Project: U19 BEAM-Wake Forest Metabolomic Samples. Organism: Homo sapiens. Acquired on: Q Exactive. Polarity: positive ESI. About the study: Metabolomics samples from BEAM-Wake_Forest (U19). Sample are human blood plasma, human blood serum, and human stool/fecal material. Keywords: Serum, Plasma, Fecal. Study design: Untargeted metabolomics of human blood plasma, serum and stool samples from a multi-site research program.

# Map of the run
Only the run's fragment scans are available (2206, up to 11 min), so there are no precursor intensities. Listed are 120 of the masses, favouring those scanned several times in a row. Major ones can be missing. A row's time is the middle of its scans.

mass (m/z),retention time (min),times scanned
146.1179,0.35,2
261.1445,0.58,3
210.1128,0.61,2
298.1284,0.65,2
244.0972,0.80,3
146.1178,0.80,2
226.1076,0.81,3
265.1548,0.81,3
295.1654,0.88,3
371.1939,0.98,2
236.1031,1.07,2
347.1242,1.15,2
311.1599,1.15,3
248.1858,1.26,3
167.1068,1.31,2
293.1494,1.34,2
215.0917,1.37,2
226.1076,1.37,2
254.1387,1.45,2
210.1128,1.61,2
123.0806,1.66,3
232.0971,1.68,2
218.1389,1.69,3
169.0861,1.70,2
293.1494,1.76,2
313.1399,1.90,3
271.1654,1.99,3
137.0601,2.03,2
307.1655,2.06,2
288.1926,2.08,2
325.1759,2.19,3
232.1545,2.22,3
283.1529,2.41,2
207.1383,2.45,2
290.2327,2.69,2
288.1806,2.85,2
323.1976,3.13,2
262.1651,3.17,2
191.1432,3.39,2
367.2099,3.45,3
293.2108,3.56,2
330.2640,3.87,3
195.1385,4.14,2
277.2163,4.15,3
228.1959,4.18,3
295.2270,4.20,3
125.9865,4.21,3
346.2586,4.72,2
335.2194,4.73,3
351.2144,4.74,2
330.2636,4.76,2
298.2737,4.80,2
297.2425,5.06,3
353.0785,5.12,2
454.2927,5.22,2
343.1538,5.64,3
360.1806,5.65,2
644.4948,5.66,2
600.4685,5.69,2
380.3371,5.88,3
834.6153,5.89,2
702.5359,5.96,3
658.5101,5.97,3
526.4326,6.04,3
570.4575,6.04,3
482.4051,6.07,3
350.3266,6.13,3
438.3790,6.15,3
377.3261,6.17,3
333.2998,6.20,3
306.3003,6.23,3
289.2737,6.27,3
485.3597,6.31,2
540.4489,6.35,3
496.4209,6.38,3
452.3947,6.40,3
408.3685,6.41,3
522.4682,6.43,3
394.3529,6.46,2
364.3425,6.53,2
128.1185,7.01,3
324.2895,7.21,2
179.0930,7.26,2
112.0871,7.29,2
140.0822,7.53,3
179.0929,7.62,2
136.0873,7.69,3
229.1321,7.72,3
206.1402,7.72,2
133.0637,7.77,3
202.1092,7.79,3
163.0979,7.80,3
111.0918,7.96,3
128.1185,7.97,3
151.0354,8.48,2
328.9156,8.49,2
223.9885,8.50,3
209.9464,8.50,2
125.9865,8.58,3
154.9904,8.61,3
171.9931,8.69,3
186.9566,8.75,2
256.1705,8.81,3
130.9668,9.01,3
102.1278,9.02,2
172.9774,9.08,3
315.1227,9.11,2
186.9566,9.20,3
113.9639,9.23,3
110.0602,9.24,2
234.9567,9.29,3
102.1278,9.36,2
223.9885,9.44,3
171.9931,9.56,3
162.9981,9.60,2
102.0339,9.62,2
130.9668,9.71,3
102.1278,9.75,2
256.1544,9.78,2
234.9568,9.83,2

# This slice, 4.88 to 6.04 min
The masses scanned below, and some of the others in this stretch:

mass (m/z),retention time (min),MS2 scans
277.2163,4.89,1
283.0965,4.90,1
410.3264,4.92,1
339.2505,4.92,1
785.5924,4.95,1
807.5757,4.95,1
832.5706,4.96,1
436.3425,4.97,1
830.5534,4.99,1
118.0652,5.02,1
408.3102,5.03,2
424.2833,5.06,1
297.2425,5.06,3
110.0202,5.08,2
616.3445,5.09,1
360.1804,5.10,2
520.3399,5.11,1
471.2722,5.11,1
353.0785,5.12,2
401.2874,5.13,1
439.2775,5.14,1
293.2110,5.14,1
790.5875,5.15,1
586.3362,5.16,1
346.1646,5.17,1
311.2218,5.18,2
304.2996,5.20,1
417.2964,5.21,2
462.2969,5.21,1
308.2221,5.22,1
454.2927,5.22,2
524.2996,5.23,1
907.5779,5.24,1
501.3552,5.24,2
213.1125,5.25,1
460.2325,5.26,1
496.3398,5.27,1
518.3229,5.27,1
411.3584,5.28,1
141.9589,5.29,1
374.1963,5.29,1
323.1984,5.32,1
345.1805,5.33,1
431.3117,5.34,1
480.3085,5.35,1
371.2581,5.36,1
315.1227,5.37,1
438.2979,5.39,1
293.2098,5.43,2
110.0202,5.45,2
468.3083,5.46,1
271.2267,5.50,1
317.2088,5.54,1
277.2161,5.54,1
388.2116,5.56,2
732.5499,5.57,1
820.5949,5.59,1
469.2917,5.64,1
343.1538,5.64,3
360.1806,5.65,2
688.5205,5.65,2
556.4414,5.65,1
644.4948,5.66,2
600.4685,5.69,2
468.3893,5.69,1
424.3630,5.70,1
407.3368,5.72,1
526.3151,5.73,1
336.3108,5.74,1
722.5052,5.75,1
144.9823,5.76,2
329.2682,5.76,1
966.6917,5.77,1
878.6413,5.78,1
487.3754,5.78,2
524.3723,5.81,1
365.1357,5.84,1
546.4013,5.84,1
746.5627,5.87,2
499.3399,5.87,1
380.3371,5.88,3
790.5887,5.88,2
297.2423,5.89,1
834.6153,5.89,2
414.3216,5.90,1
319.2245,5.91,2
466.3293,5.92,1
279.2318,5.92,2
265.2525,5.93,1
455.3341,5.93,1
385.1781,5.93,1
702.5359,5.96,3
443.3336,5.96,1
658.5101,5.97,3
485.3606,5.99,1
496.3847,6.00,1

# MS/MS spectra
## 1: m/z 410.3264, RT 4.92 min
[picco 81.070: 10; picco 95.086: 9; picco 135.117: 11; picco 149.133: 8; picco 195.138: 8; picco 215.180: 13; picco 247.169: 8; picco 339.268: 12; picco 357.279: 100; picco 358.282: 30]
Deoxycholic acid, C24H40O4, [M+NH4]+, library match (level 2). SMILES CC12C(O)CC3C(CCC4CC(O)CCC43C)C1CCC2C(C)CCC(=O)O Could also be ChenoDeoxyCholic acid (CC(CCC(=O)O)C1CCC2C3C(O)CC4CC(O)CCC4(C)C3CCC12C). Class: Lipids and lipid-like molecules / Steroids and steroid derivatives.
Peak formulas, by exact mass:
- 81.070 C6H9+
- 95.086 C7H11+
- 135.117 C10H15+
- 149.133 C11H17+
- 195.138 C12H19O2+
- 215.180 C16H23+
- 339.268 C24H35O+
- 357.279 C24H37O2+ (2 H2O + NH3 lost)

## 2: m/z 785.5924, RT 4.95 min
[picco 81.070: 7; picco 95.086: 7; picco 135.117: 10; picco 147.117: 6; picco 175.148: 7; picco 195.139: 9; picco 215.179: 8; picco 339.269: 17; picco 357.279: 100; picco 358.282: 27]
Comes out with scan 1, and the two masses fit one molecule, C24H40O4, as [M+NH4]+ there and [2M+H]+ here. The ion is then C48H81O8+.
Peak formulas, by exact mass:
- 81.070 C6H9+
- 95.086 C7H11+
- 135.117 C10H15+
- 147.117 C11H15+
- 175.148 C13H19+
- 195.139 C12H19O2+
- 215.179 C16H23+
- 339.269 C24H35O+
- 357.279 C24H37O2+

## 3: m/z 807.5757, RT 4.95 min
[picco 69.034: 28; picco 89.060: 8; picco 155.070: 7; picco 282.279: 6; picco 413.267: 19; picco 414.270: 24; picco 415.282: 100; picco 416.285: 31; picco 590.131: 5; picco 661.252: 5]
Appears at about the same time as scan 1, and together they fit one molecule, C24H40O4, as [M+NH4]+ there and [2M+Na]+ here. So this ion is probably C48H80NaO8+.
Peak formulas, by exact mass:
- 69.034 C4H5O+
- 155.070 C8H11O3+
- 413.267 C24H38NaO4+
- 415.282 C24H40NaO4+

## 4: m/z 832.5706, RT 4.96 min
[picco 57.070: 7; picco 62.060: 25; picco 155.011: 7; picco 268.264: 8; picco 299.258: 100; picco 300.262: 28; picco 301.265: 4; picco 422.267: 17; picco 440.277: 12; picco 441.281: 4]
Small ions: 62.060 C2H8NO+, 57.070 C4H9+.

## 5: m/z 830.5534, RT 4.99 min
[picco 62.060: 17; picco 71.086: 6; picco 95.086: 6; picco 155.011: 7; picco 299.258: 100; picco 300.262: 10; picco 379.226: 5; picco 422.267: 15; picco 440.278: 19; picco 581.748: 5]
Small ions: 95.086 C7H11+, 71.086 C5H11+, 62.060 C2H8NO+.

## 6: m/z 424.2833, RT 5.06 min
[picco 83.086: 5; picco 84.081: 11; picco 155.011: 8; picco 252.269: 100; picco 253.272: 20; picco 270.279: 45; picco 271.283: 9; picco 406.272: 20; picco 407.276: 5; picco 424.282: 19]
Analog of LPE O-16:1; mass difference -14.0157, -CH2. Formula C20H42NO6P, [M+H]+. Probably one CH2 fewer (demethylated form or lower homolog); the site is not known. The formula is firmer than the structure.
Peak formulas, by exact mass:
- 83.086 C6H11+
- 84.081 C5H10N+
- 155.011 C3H8O5P+
- 252.269 C17H34N+
- 270.279 C17H36NO+
- 406.272 C20H41NO5P+ (H2O lost)
- 424.282 precursor

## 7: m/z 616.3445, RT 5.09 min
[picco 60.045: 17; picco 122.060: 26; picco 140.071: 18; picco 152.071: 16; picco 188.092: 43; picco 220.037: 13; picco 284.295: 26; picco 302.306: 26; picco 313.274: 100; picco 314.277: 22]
Likely formula C27H54NO12P ([M+H]+, ion C27H55NO12P+). (p = 0.93).
Peak formulas, by exact mass:
- 60.045 C2H6NO+
- 122.060 C7H8NO+
- 140.071 C7H10NO2+
- 152.071 C8H10NO2+
- 188.092 C8H14NO4+
- 220.037 C7H11NO5P+
- 284.295 C18H38NO+
- 302.306 C18H40NO2+
- 313.274 C19H37O3+
Possible structures for C27H54NO12P [M+H]+ (probability):
- CCCCCCCCCCCCCCCC(=O)OCC(O)COP(=O)(O)OCCNCC1(O)OCC(O)C(O)C1O 24%
- CCCCCCCCCCCCCCCC(=O)OC(CO)COP(=O)(O)OCCNCC1(O)OCC(O)C(O)C1O 9%
- none of these 67%

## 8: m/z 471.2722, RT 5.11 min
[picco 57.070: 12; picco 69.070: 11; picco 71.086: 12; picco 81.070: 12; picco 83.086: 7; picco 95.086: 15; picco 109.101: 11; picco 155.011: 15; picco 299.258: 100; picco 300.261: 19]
[M+H]+ of LPG 15:0, C21H43O9P. (p = 0.90).
Peak formulas, by exact mass:
- 57.070 C4H9+
- 69.070 C5H9+
- 71.086 C5H11+
- 81.070 C6H9+
- 83.086 C6H11+
- 95.086 C7H11+
- 109.101 C8H13+
- 155.011 C3H8O5P+
- 299.258 C18H35O3+

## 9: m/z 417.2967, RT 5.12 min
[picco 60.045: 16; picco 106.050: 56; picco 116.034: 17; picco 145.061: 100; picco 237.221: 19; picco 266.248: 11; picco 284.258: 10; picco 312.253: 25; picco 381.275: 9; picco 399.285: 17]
Likely formula C21H40N2O6 ([M+H]+, ion C21H41N2O6+). (p = 1.00). Likely class: Carboxylic acids and derivatives.
Peak formulas, by exact mass:
- 60.045 C2H6NO+
- 106.050 C3H8NO3+
- 116.034 C4H6NO3+
- 145.061 C5H9N2O3+
- 237.221 C16H29O+
- 266.248 C17H32NO+
- 284.258 C17H34NO2+
- 312.253 C18H34NO3+
- 381.275 C21H37N2O4+ (2 H2O lost)
- 399.285 C21H39N2O5+ (H2O lost)
Possible structures for C21H40N2O6 [M+H]+ (probability):
- CCCCCCCCCCCCCC(O)CC(=O)NCC(=O)NC(CO)C(=O)O (in silico) 15%
- CC(C)CCCCCCCCCCC(O)CC(=O)NCC(=O)NC(CO)C(=O)O (in silico) 6%
- none of these 79%

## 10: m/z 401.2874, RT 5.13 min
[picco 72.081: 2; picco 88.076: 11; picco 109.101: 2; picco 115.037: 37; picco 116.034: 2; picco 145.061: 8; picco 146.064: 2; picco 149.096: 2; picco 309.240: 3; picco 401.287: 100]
Best ion formula, uncertain: C20H42NaO6+. This ion alone may not settle the call. (p = 0.64).
Peak formulas, by exact mass:
- 109.101 C8H13+
- 115.037 C3H8NaO3+
- 149.096 C10H13O+
- 309.240 C17H34NaO3+ (C3H8O3 lost)
- 401.287 precursor

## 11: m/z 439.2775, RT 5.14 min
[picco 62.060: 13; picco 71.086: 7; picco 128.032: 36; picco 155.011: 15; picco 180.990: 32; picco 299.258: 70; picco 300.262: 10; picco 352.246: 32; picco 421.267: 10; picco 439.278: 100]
Comes out with scan 9, and together they fit one molecule, C21H40N2O6, as [M+H]+ there and [M+Na]+ here. So this ion is probably C21H40N2NaO6+.
Peak formulas, by exact mass:
- 62.060 C2H8NO+
- 71.086 C5H11+
- 128.032 C3H7NNaO3+
- 299.258 C18H35O3+
- 352.246 C18H35NNaO4+ (C3H5NO2 lost)
- 421.267 C21H38N2NaO5+ (H2O lost)
- 439.278 precursor

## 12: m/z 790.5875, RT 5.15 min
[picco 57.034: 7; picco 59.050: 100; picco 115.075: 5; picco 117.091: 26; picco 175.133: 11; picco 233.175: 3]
[M+NH4]+ of C39H80O14, probably CC(O)COC(C)COC(C)COC(C)COC(C)COC(C)COC(C)COC(C)COC(C)COC(C)COC(C)COC(C)COC(C)CO. (p = 0.77). Likely class: Organooxygen compounds.
Peak formulas, by exact mass:
- 57.034 C3H5O+
- 59.050 C3H7O+
- 115.075 C6H11O2+
- 117.091 C6H13O2+
- 175.133 C9H19O3+
Possible structures for C39H80O14 [M+NH4]+ (probability):
- CC(O)COC(C)COC(C)COC(C)COC(C)COC(C)COC(C)COC(C)COC(C)COC(C)COC(C)COC(C)COC(C)CO 77%
- none of these 23%

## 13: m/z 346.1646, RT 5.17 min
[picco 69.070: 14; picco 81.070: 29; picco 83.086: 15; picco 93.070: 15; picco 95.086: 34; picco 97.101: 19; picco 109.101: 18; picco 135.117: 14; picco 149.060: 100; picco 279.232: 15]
Best ion formula, uncertain: C19H24NO5+. (p = 0.59).
Peak formulas, by exact mass:
- 69.070 C5H9+
- 81.070 C6H9+
- 83.086 C6H11+
- 93.070 C7H9+
- 95.086 C7H11+
- 97.101 C7H13+
- 109.101 C8H13+
- 135.117 C10H15+
- 149.060 C9H9O2+

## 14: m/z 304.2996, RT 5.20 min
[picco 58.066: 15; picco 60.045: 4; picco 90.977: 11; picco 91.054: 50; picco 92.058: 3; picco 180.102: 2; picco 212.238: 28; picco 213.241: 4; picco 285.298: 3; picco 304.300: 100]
[M]+ of C21H38N: Benzododecinium, CCCCCCCCCCCC[N+](C)(C)Cc1ccccc1, or an isomer much like it. (p = 0.91). Likely class: Benzene and substituted derivatives.
Peak formulas, by exact mass:
- 58.066 C3H8N+
- 91.054 C7H7+
- 212.238 C14H30N+ (C7H8 lost)
- 304.300 precursor

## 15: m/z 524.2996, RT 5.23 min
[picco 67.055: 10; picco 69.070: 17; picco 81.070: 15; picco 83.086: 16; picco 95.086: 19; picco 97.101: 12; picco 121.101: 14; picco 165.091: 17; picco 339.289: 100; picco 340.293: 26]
Ion formula C24H47NO9P+; adduct and structure open. (p = 1.00).
Peak formulas, by exact mass:
- 67.055 C5H7+
- 69.070 C5H9+
- 81.070 C6H9+
- 83.086 C6H11+
- 95.086 C7H11+
- 97.101 C7H13+
- 121.101 C9H13+
- 165.091 C10H13O2+
- 339.289 C21H39O3+

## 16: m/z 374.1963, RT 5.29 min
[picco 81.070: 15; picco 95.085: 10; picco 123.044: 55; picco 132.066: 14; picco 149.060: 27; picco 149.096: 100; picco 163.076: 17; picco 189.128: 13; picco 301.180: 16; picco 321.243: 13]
Likely formula C21H24O5 ([M+NH4]+, ion C21H28NO5+). (p = 0.87).
Peak formulas, by exact mass:
- 81.070 C6H9+
- 95.085 C7H11+
- 123.044 C7H7O2+
- 149.060 C9H9O2+
- 149.096 C10H13O+
- 163.076 C10H11O2+
- 189.128 C13H17O+
- 301.180 C19H25O3+ (C2H3NO2 lost)

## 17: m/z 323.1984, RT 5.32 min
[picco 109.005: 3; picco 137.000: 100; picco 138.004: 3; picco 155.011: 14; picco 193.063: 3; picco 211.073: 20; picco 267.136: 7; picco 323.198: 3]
[M+H]+ of C15H31O5P, probably butyl 3-dibutoxyphosphorylpropanoate, CCCCOC(=O)CCP(=O)(OCCCC)OCCCC. (p = 0.73). Likely class: Organic phosphonic acids and derivatives.
Peak formulas, by exact mass:
- 137.000 C3H6O4P+
- 155.011 C3H8O5P+
- 211.073 C7H16O5P+
- 267.136 C11H24O5P+ (C4H8 lost)
- 323.198 precursor
Possible structures for C15H31O5P [M+H]+ (probability):
- butyl 3-dibutoxyphosphorylpropanoate, CCCCOC(=O)CCP(=O)(OCCCC)OCCCC 73%
- none of these 27%

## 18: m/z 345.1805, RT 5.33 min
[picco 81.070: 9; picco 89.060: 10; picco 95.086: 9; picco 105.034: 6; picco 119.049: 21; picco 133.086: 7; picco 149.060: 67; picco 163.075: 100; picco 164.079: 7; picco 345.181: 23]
Comes out with scan 17, and together they fit one molecule, C15H31O5P, as [M+H]+ there and [M+Na]+ here. Tentatively butyl 3-dibutoxyphosphorylpropanoate, CCCCOC(=O)CCP(=O)(OCCCC)OCCCC (C15H31O5P, [M+Na]+). This ion alone may not settle the call. (p = 0.67).
Peak formulas, by exact mass:
- 81.070 C6H9+
- 89.060 C4H9O2+
- 95.086 C7H11+
- 105.034 C7H5O+
- 119.049 C8H7O+
- 149.060 C9H9O2+
- 163.075 C10H11O2+
- 345.181 precursor

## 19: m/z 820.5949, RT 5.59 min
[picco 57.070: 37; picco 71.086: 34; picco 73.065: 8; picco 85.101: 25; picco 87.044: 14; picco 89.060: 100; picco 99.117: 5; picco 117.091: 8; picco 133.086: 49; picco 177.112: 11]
Small ions: 133.086 C6H13O3+, 117.091 C6H13O2+, 89.060 C4H9O2+, 87.044 C4H7O2+, 85.101 C6H13+, 73.065 C4H9O+, 71.086 C5H11+, 57.070 C4H9+. Possible markers: 133.086 (polyethylene glycol unit), 89.060 (polyethylene glycol unit).

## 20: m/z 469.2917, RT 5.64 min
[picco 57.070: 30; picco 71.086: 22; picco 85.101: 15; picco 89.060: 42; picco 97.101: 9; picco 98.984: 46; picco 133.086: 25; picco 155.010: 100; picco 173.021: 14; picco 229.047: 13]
A weak lead: LPG O-16:1, C22H45O8P, [M+H]+. (p = 0.58).
Peak formulas, by exact mass:
- 57.070 C4H9+
- 71.086 C5H11+
- 85.101 C6H13+
- 89.060 C4H9O2+
- 97.101 C7H13+
- 98.984 H4O4P+
- 133.086 C6H13O3+
- 155.010 C3H8O5P+
- 173.021 C3H10O6P+
- 229.047 C6H14O7P+

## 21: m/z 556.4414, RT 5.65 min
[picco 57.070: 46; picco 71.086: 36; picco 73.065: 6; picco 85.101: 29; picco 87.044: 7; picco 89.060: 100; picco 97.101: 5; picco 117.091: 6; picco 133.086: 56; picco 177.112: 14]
[M+NH4]+ of C28H58O9; probably Octaethylene glycol monododecyl ether, CCCCCCCCCCCCOCCOCCOCCOCCOCCOCCOCCOCCO or a near isomer. (p = 0.74). Likely class: Organooxygen compounds.
Peak formulas, by exact mass:
- 57.070 C4H9+
- 71.086 C5H11+
- 73.065 C4H9O+
- 85.101 C6H13+
- 87.044 C4H7O2+
- 89.060 C4H9O2+
- 97.101 C7H13+
- 117.091 C6H13O2+
- 133.086 C6H13O3+
- 177.112 C8H17O4+

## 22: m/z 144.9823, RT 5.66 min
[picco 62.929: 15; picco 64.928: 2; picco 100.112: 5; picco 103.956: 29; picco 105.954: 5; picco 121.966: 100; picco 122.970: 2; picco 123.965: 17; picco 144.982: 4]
Likely inorganic or metal-containing ion. (p = 0.80)

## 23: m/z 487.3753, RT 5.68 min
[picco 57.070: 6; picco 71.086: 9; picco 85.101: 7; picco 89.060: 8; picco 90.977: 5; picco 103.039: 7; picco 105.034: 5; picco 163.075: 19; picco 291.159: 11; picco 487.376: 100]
Small ions: 103.039 C4H7O3+, 89.060 C4H9O2+, 85.101 C6H13+, 71.086 C5H11+, 57.070 C4H9+. Possible markers: 89.060 (polyethylene glycol unit). Candidate ion formulas, none certain: C26H51N2O6+ 0.14.

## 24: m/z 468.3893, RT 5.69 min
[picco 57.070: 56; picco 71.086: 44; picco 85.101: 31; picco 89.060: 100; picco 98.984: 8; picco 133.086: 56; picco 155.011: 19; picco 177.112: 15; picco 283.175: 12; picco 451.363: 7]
[M+NH4]+ of C24H50O7; a weak lead is Hexaethylene glycol monododecyl ether, CCCCCCCCCCCCOCCOCCOCCOCCOCCOCCO or something close to it. (p = 0.56).
Peak formulas, by exact mass:
- 57.070 C4H9+
- 71.086 C5H11+
- 85.101 C6H13+
- 283.175 C12H27O7+
- 451.363 C24H51O7+ (NH3 lost)

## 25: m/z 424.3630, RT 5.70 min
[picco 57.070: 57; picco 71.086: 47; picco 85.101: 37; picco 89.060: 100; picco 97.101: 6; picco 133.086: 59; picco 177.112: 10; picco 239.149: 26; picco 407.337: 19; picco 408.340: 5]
[M+NH4]+ of C22H46O6; a weak lead is Laureth-5, CCCCCCCCCCCCOCCOCCOCCOCCOCCO or something close to it. (p = 0.69). Likely class: Organooxygen compounds.
Peak formulas, by exact mass:
- 57.070 C4H9+
- 71.086 C5H11+
- 85.101 C6H13+
- 97.101 C7H13+
- 239.149 C10H23O6+
- 407.337 C22H47O6+ (NH3 lost)

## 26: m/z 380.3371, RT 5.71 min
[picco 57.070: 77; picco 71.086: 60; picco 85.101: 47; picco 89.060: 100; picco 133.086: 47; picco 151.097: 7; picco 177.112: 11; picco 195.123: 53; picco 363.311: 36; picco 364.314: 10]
[M+NH4]+ of C20H42O5; probably 3,6,9,12-Tetraoxatetracosan-1-ol, CCCCCCCCCCCCOCCOCCOCCOCCO or a near isomer. (p = 0.79).
Peak formulas, by exact mass:
- 57.070 C4H9+
- 71.086 C5H11+
- 85.101 C6H13+
- 151.097 C6H15O4+
- 195.123 C8H19O5+
- 363.311 C20H43O5+ (NH3 lost)

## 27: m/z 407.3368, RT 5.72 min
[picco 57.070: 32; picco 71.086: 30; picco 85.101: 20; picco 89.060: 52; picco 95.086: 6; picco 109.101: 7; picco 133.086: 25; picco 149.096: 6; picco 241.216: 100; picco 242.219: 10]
Elutes with scan 25, and the two masses fit one molecule, C22H46O6, as [M+NH4]+ there and [M+H]+ here. So this ion is probably C22H47O6+.
Peak formulas, by exact mass:
- 57.070 C4H9+
- 71.086 C5H11+
- 85.101 C6H13+
- 95.086 C7H11+
- 109.101 C8H13+
- 149.096 C10H13O+

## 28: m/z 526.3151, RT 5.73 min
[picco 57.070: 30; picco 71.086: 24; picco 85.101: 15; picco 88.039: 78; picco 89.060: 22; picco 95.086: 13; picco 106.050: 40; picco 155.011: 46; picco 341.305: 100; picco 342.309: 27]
A weak lead: LPS 18:0, C24H48NO9P, [M+H]+. (p = 0.68).
Peak formulas, by exact mass:
- 57.070 C4H9+
- 71.086 C5H11+
- 85.101 C6H13+
- 88.039 C3H6NO2+
- 89.060 C4H9O2+
- 95.086 C7H11+
- 106.050 C3H8NO3+
- 155.011 C3H8O5P+
- 341.305 C21H41O3+

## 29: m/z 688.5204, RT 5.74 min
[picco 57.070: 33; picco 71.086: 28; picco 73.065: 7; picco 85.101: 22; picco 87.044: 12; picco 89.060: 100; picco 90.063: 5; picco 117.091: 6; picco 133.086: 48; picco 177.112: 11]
[M+NH4]+ of C34H70O12; a weak lead is CCCCCCCCCCCCOCCOCCOCCOCCOCCOCCOCCOCCOCCOCCOCCO or something close to it. (p = 0.57). Likely class: Organooxygen compounds.
Peak formulas, by exact mass:
- 57.070 C4H9+
- 71.086 C5H11+
- 73.065 C4H9O+
- 85.101 C6H13+
- 87.044 C4H7O2+
- 89.060 C4H9O2+
- 117.091 C6H13O2+
- 133.086 C6H13O3+
- 177.112 C8H17O4+

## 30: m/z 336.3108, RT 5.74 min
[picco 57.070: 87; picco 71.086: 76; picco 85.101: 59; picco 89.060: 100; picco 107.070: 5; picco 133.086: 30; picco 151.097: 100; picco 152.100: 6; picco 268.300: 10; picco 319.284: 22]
[M+NH4]+ of C18H38O4; probably Triethylene Glycol Monododecyl Ether, CCCCCCCCCCCCOCCOCCOCCO or a near isomer. (p = 0.79). Likely class: Organooxygen compounds.
Peak formulas, by exact mass:
- 57.070 C4H9+
- 71.086 C5H11+
- 85.101 C6H13+
- 107.070 C4H11O3+
- 151.097 C6H15O4+
- 319.284 C18H39O4+ (NH3 lost)

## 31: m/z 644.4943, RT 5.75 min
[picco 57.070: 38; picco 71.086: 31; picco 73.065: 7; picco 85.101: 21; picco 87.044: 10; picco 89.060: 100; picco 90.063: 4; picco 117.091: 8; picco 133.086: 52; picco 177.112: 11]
[M+NH4]+ of C32H66O11; a weak lead is CCCCCCCCCCCCOCCOCCOCCOCCOCCOCCOCCOCCOCCOCCO or something close to it. (p = 0.54). Likely class: Organooxygen compounds.
Peak formulas, by exact mass:
- 57.070 C4H9+
- 71.086 C5H11+
- 73.065 C4H9O+
- 85.101 C6H13+
- 87.044 C4H7O2+
- 89.060 C4H9O2+
- 117.091 C6H13O2+
- 133.086 C6H13O3+
- 177.112 C8H17O4+

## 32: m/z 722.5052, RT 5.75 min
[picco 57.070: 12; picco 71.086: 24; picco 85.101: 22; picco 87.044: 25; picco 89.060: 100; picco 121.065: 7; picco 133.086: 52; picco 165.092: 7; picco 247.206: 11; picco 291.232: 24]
[M+NH4]+ of C37H68O12; a weak lead is CCCCCCCCCc1ccc(OCCOCCOCCOCCOCCOCCOCCOCCOCCOCCOCCO)cc1 or something close to it. (p = 0.52). Likely class: Phenol ethers.
Peak formulas, by exact mass:
- 57.070 C4H9+
- 71.086 C5H11+
- 85.101 C6H13+
- 87.044 C4H7O2+
- 89.060 C4H9O2+
- 121.065 C8H9O+
- 133.086 C6H13O3+
- 165.092 C10H13O2+
- 247.206 C17H27O+
- 291.232 C19H31O2+
Possible structures for C37H68O12 [M+NH4]+ (probability):
- CCCCCCCCCc1ccc(OCCOCCOCCOCCOCCOCCOCCOCCOCCOCCOCCO)cc1 37%
- CCCCCCC(C)(C)c1ccc(OCCOCCOCCOCCOCCOCCOCCOCCOCCOCCOCCO)cc1 11%
- CCC(C)CCC(CC)c1ccc(OCCOCCOCCOCCOCCOCCOCCOCCOCCOCCOCCO)cc1 6%
- none of these 46%

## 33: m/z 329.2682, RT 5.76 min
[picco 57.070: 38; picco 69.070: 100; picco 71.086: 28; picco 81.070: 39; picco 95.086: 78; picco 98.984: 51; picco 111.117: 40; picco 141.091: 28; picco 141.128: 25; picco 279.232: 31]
Likely formula C19H36O4 ([M+H]+, ion C19H37O4+). (p = 0.75).
Peak formulas, by exact mass:
- 57.070 C4H9+
- 69.070 C5H9+
- 71.086 C5H11+
- 81.070 C6H9+
- 95.086 C7H11+
- 111.117 C8H15+
- 141.091 C8H13O2+
- 141.128 C9H17O+
- 279.232 C18H31O2+

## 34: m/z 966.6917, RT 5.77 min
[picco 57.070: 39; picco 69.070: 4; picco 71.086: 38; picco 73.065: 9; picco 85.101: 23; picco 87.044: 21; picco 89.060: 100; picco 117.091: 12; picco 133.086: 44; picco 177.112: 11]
[M+NH4]+ of C47H96O18; a weak lead is CCCCCCCCCCCCCOCCOCCOCCOCCOCCOCCOCCOCCOCCOCCOCCOCCOCCOCCOCCOCCOCCO or something close to it. (p = 0.51).
Peak formulas, by exact mass:
- 57.070 C4H9+
- 69.070 C5H9+
- 71.086 C5H11+
- 73.065 C4H9O+
- 85.101 C6H13+
- 87.044 C4H7O2+
- 89.060 C4H9O2+
- 117.091 C6H13O2+
- 133.086 C6H13O3+
- 177.112 C8H17O4+
Possible structures for C47H96O18 [M+NH4]+ (probability):
- CCCCCCCCCCCCCOCCOCCOCCOCCOCCOCCOCCOCCOCCOCCOCCOCCOCCOCCOCCOCCOCCO 28%
- CC(C)CCCCCCCCCCOCCOCCOCCOCCOCCOCCOCCOCCOCCOCCOCCOCCOCCOCCOCCOCCOCCO 15%
- none of these 57%

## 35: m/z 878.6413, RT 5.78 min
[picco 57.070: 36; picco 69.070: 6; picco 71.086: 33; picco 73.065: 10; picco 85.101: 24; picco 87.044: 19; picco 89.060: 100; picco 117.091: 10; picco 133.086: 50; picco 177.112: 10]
[M+NH4]+ of C43H88O16; a weak lead is CCCCCCCCCCCCCOCCOCCOCCOCCOCCOCCOCCOCCOCCOCCOCCOCCOCCOCCOCCO or something close to it. (p = 0.51). Likely class: Organooxygen compounds.
Peak formulas, by exact mass:
- 57.070 C4H9+
- 69.070 C5H9+
- 71.086 C5H11+
- 73.065 C4H9O+
- 85.101 C6H13+
- 87.044 C4H7O2+
- 89.060 C4H9O2+
- 117.091 C6H13O2+
- 133.086 C6H13O3+
- 177.112 C8H17O4+
Possible structures for C43H88O16 [M+NH4]+ (probability):
- CCCCCCCCCCCCCOCCOCCOCCOCCOCCOCCOCCOCCOCCOCCOCCOCCOCCOCCOCCO 28%
- CC(C)CCCCCCCCCCOCCOCCOCCOCCOCCOCCOCCOCCOCCOCCOCCOCCOCCOCCOCCO 7%
- none of these 65%

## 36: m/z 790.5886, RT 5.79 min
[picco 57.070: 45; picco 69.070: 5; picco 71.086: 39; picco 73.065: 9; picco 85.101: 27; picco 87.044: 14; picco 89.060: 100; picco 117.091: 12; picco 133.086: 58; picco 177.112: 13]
Likely formula C39H80O14 ([M+NH4]+, ion C39H84NO14+). (p = 0.90). Likely class: Organooxygen compounds.
Peak formulas, by exact mass:
- 57.070 C4H9+
- 69.070 C5H9+
- 71.086 C5H11+
- 73.065 C4H9O+
- 85.101 C6H13+
- 87.044 C4H7O2+
- 89.060 C4H9O2+
- 117.091 C6H13O2+
- 133.086 C6H13O3+
- 177.112 C8H17O4+
Possible structures for C39H80O14 [M+NH4]+ (probability):
- CCCCCCCCCCCCCOCCOCCOCCOCCOCCOCCOCCOCCOCCOCCOCCOCCOCCO 26%
- CC(C)CCCCCCCCCCOCCOCCOCCOCCOCCOCCOCCOCCOCCOCCOCCOCCOCCO 5%
- none of these 69%

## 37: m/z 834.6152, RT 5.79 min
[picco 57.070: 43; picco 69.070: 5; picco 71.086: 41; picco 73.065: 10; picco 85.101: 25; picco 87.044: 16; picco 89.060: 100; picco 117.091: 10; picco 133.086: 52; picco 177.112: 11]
Likely formula C41H84O15 ([M+NH4]+, ion C41H88NO15+). (p = 0.83). Likely class: Organooxygen compounds.
Peak formulas, by exact mass:
- 57.070 C4H9+
- 69.070 C5H9+
- 71.086 C5H11+
- 73.065 C4H9O+
- 85.101 C6H13+
- 87.044 C4H7O2+
- 89.060 C4H9O2+
- 117.091 C6H13O2+
- 133.086 C6H13O3+
- 177.112 C8H17O4+
Possible structures for C41H84O15 [M+NH4]+ (probability):
- CCCCCCCCCCCCCOCCOCCOCCOCCOCCOCCOCCOCCOCCOCCOCCOCCOCCOCCO 28%
- CC(C)CCCCCCCCCCOCCOCCOCCOCCOCCOCCOCCOCCOCCOCCOCCOCCOCCOCCO 6%
- none of these 66%

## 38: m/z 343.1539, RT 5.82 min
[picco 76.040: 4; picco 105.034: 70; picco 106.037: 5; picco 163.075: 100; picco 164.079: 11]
Tentatively Di(propylene glycol) dibenzoate, CC(COCC(C)OC(=O)c1ccccc1)OC(=O)c1ccccc1 (C20H22O5, [M+H]+). (p = 0.61). Likely class: Benzene and substituted derivatives.
Peak formulas, by exact mass:
- 105.034 C7H5O+
- 163.075 C10H11O2+
Possible structures for C20H22O5 [M+H]+ (probability):
- Di(propylene glycol) dibenzoate, CC(COCC(C)OC(=O)c1ccccc1)OC(=O)c1ccccc1 61%
- 2-(2-benzoyloxypropoxy)propyl benzoate, CC(COC(=O)c1ccccc1)OCC(C)OC(=O)c1ccccc1 11%
- 3-(3-benzoyloxypropoxy)propyl benzoate, O=C(OCCCOCCCOC(=O)c1ccccc1)c1ccccc1 10%
- 2-(1-benzoyloxypropan-2-yloxy)propyl benzoate, CC(COC(=O)c1ccccc1)OC(C)COC(=O)c1ccccc1 9%
- none of these 9%

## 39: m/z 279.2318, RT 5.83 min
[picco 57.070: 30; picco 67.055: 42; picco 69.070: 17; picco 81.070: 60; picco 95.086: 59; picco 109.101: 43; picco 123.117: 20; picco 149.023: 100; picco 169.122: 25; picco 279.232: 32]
Ion formula C18H31O2+; adduct and structure open. (p = 1.00). Likely class: Fatty Acyls.
Peak formulas, by exact mass:
- 57.070 C4H9+
- 67.055 C5H7+
- 69.070 C5H9+
- 81.070 C6H9+
- 95.086 C7H11+
- 109.101 C8H13+
- 123.117 C9H15+
- 169.122 C10H17O2+
- 279.232 precursor

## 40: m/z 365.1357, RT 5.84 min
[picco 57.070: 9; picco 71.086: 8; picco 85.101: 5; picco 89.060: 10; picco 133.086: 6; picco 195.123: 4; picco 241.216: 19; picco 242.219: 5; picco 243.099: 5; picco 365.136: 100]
Likely formula C20H22O5 ([M+Na]+, ion C20H22NaO5+). A better scan would help confirm this. (p = 0.78).
Peak formulas, by exact mass:
- 57.070 C4H9+
- 71.086 C5H11+
- 85.101 C6H13+
- 243.099 C13H16NaO3+
- 365.136 precursor
Possible structures for C20H22O5 [M+Na]+ (probability):
- 3-(3-benzoyloxypropoxy)propyl benzoate, O=C(OCCCOCCCOC(=O)c1ccccc1)c1ccccc1 33%
- none of these 67%

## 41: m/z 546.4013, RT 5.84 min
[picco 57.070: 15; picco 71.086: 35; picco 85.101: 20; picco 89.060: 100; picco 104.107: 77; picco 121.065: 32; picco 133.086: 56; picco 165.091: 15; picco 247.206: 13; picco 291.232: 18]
Best ion formula, uncertain: C29H56NO8+. (p = 0.76).
Peak formulas, by exact mass:
- 57.070 C4H9+
- 71.086 C5H11+
- 85.101 C6H13+
- 121.065 C8H9O+
- 165.091 C10H13O2+
- 247.206 C17H27O+
- 291.232 C19H31O2+

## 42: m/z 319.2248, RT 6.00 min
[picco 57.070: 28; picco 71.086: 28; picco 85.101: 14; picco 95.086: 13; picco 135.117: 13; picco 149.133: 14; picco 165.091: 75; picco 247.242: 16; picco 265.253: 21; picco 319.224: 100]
Best ion formula, uncertain: C18H32NaO3+. A better scan would help confirm this. (p = 0.72).
Peak formulas, by exact mass:
- 57.070 C4H9+
- 71.086 C5H11+
- 85.101 C6H13+
- 95.086 C7H11+
- 135.117 C10H15+
- 149.133 C11H17+
- 165.091 C10H13O2+
- 319.224 precursor

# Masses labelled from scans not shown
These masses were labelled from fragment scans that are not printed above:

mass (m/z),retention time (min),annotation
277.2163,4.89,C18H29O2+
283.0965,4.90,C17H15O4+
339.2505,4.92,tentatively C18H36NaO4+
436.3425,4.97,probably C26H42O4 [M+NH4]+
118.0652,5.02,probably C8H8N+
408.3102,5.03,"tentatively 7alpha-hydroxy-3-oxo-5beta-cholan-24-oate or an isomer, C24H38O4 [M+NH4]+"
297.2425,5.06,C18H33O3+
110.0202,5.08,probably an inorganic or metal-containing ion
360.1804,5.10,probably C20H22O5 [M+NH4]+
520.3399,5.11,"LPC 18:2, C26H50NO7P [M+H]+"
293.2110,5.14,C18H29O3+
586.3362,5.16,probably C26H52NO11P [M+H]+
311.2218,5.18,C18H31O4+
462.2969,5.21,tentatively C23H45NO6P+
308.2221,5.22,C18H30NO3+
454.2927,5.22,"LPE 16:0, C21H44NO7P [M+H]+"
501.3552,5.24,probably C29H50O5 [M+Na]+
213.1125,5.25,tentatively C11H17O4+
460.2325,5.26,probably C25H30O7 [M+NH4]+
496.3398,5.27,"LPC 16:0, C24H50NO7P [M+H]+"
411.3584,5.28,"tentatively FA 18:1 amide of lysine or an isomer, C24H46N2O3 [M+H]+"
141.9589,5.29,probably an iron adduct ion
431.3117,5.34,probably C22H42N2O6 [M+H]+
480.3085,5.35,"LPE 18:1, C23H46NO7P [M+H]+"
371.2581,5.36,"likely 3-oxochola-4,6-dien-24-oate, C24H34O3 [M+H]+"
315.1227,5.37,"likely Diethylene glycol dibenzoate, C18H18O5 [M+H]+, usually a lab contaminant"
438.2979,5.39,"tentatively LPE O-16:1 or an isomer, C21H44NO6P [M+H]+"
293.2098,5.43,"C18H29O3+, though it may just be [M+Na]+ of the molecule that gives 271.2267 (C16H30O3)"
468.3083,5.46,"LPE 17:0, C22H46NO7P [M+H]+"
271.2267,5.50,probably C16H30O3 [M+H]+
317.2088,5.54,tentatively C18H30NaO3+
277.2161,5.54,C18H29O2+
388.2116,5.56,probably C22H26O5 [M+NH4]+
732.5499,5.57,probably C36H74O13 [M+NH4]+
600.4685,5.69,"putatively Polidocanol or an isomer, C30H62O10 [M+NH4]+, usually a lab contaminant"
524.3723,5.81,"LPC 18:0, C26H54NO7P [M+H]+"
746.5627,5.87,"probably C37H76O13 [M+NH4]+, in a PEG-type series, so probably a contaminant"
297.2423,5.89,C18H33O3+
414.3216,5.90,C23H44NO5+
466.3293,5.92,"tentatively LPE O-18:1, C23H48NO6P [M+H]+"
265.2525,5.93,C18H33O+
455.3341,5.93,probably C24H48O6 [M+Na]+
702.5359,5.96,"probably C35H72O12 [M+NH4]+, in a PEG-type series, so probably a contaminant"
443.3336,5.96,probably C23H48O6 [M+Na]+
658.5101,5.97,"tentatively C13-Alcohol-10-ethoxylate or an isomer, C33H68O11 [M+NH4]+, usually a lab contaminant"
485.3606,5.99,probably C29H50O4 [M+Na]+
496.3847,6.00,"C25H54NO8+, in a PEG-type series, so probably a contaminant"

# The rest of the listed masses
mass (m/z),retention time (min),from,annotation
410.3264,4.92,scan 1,"putatively Deoxycholic acid or an isomer, C24H40O4 [M+NH4]+"
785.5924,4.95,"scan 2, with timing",probably [2M+H]+ of the molecule that gives 410.3264 (putatively Deoxycholic acid or an isomer)
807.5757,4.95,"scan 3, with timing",probably [2M+Na]+ of the molecule that gives 410.3264 (putatively Deoxycholic acid or an isomer)
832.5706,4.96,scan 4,unassigned
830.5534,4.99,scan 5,unassigned
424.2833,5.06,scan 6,probably C20H42NO6P [M+H]+
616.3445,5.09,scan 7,probably C27H54NO12P [M+H]+
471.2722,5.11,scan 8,"LPG 15:0, C21H43O9P [M+H]+"
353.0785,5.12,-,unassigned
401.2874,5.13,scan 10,tentatively C20H42NaO6+
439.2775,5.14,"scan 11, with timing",probably [M+Na]+ of the molecule that gives 417.2964 (C21H40N2O6)
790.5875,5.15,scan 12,"likely CC(O)COC(C)COC(C)COC(C)COC(C)COC(C)COC(C)COC(C)COC(C)COC(C)COC(C)COC(C)COC(C)CO, C39H80O14 [M+NH4]+, usually a lab contaminant"
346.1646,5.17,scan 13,tentatively C19H24NO5+
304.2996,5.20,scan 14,"Benzododecinium or an isomer, C21H38N [M]+, usually a lab contaminant"
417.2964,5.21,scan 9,probably C21H40N2O6 [M+H]+
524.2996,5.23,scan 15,C24H47NO9P+
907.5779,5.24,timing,probably [2M+H]+ of the molecule that gives 454.2927 (LPE 16:0)
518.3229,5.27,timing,probably [M+Na]+ of the molecule that gives 496.3398 (LPC 16:0)
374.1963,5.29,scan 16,probably C21H24O5 [M+NH4]+
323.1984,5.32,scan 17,"likely butyl 3-dibutoxyphosphorylpropanoate, C15H31O5P [M+H]+, usually a lab contaminant"
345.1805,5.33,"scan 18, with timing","probably [M+Na]+ of the molecule that gives 323.1984 (likely butyl 3-dibutoxyphosphorylpropanoate), usually a lab contaminant"
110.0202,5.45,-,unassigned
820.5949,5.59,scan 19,unassigned
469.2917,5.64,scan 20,"tentatively LPG O-16:1, C22H45O8P [M+H]+"
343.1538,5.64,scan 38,"tentatively Di(propylene glycol) dibenzoate, C20H22O5 [M+H]+, usually a lab contaminant"
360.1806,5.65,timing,"probably [M+NH4]+ of the molecule that gives 343.1538 (tentatively Di(propylene glycol) dibenzoate), usually a lab contaminant"
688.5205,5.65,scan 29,"tentatively CCCCCCCCCCCCOCCOCCOCCOCCOCCOCCOCCOCCOCCOCCOCCO or an isomer, C34H70O12 [M+NH4]+, usually a lab contaminant"
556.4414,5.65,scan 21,"likely Octaethylene glycol monododecyl ether or an isomer, C28H58O9 [M+NH4]+, usually a lab contaminant"
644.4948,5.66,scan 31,"tentatively CCCCCCCCCCCCOCCOCCOCCOCCOCCOCCOCCOCCOCCOCCO or an isomer, C32H66O11 [M+NH4]+, usually a lab contaminant"
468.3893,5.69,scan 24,"tentatively Hexaethylene glycol monododecyl ether or an isomer, C24H50O7 [M+NH4]+, usually a lab contaminant"
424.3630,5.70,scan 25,"tentatively Laureth-5 or an isomer, C22H46O6 [M+NH4]+, usually a lab contaminant"
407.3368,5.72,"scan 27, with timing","probably [M+H]+ of the molecule that gives 424.3630 (tentatively Laureth-5 or an isomer), usually a lab contaminant"
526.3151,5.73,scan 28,"tentatively LPS 18:0, C24H48NO9P [M+H]+"
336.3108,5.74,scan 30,"likely Triethylene Glycol Monododecyl Ether or an isomer, C18H38O4 [M+NH4]+, usually a lab contaminant"
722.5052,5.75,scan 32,"tentatively CCCCCCCCCc1ccc(OCCOCCOCCOCCOCCOCCOCCOCCOCCOCCOCCO)cc1 or an isomer, C37H68O12 [M+NH4]+, usually a lab contaminant"
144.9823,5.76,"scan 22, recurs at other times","probably an inorganic or metal-containing ion (perhaps background, or a peak's tail)"
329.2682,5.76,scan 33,probably C19H36O4 [M+H]+
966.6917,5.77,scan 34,"tentatively CCCCCCCCCCCCCOCCOCCOCCOCCOCCOCCOCCOCCOCCOCCOCCOCCOCCOCCOCCOCCOCCO or an isomer, C47H96O18 [M+NH4]+, usually a lab contaminant"
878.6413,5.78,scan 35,"tentatively CCCCCCCCCCCCCOCCOCCOCCOCCOCCOCCOCCOCCOCCOCCOCCOCCOCCOCCOCCO or an isomer, C43H88O16 [M+NH4]+, usually a lab contaminant"
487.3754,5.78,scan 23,unassigned
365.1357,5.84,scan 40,probably C20H22O5 [M+Na]+
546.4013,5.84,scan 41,tentatively C29H56NO8+
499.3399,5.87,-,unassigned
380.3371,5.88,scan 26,"likely 3,6,9,12-Tetraoxatetracosan-1-ol or an isomer, C20H42O5 [M+NH4]+, usually a lab contaminant"
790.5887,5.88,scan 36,"probably C39H80O14 [M+NH4]+, in a PEG-type series, so probably a contaminant"
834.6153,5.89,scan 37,"probably C41H84O15 [M+NH4]+, in a PEG-type series, so probably a contaminant"
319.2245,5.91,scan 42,tentatively C18H32NaO3+
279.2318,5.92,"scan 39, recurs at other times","C18H31O2+ (perhaps background, or a peak's tail)"
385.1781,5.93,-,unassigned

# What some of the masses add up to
- At 4.92 min, 3 masses probably come from one molecule, putatively Deoxycholic acid or an isomer (C24H40O4): 410.3264 [M+NH4]+, 785.5924 [2M+H]+ and 807.5757 [2M+Na]+.
- At 5.21 min, 2 masses probably come from one molecule, C21H40N2O6: 417.2964 [M+H]+ and 439.2775 [M+Na]+.
- At 5.22 min, 2 masses probably come from one molecule, LPE 16:0 (C21H44NO7P): 454.2927 [M+H]+ and 907.5779 [2M+H]+.
- At 5.27 min, 2 masses probably come from one molecule, LPC 16:0 (C24H50NO7P): 496.3398 [M+H]+ and 518.3229 [M+Na]+.
- At 5.32 min, 2 masses probably come from one molecule, likely butyl 3-dibutoxyphosphorylpropanoate (C15H31O5P), usually a lab contaminant: 323.1984 [M+H]+ and 345.1805 [M+Na]+.
- At 5.64 min, 2 masses probably come from one molecule, tentatively Di(propylene glycol) dibenzoate (C20H22O5), usually a lab contaminant: 343.1538 [M+H]+ and 360.1806 [M+NH4]+.
- At 5.70 min, 2 masses probably come from one molecule, tentatively Laureth-5 or an isomer (C22H46O6), usually a lab contaminant: 424.3630 [M+NH4]+ and 407.3368 [M+H]+.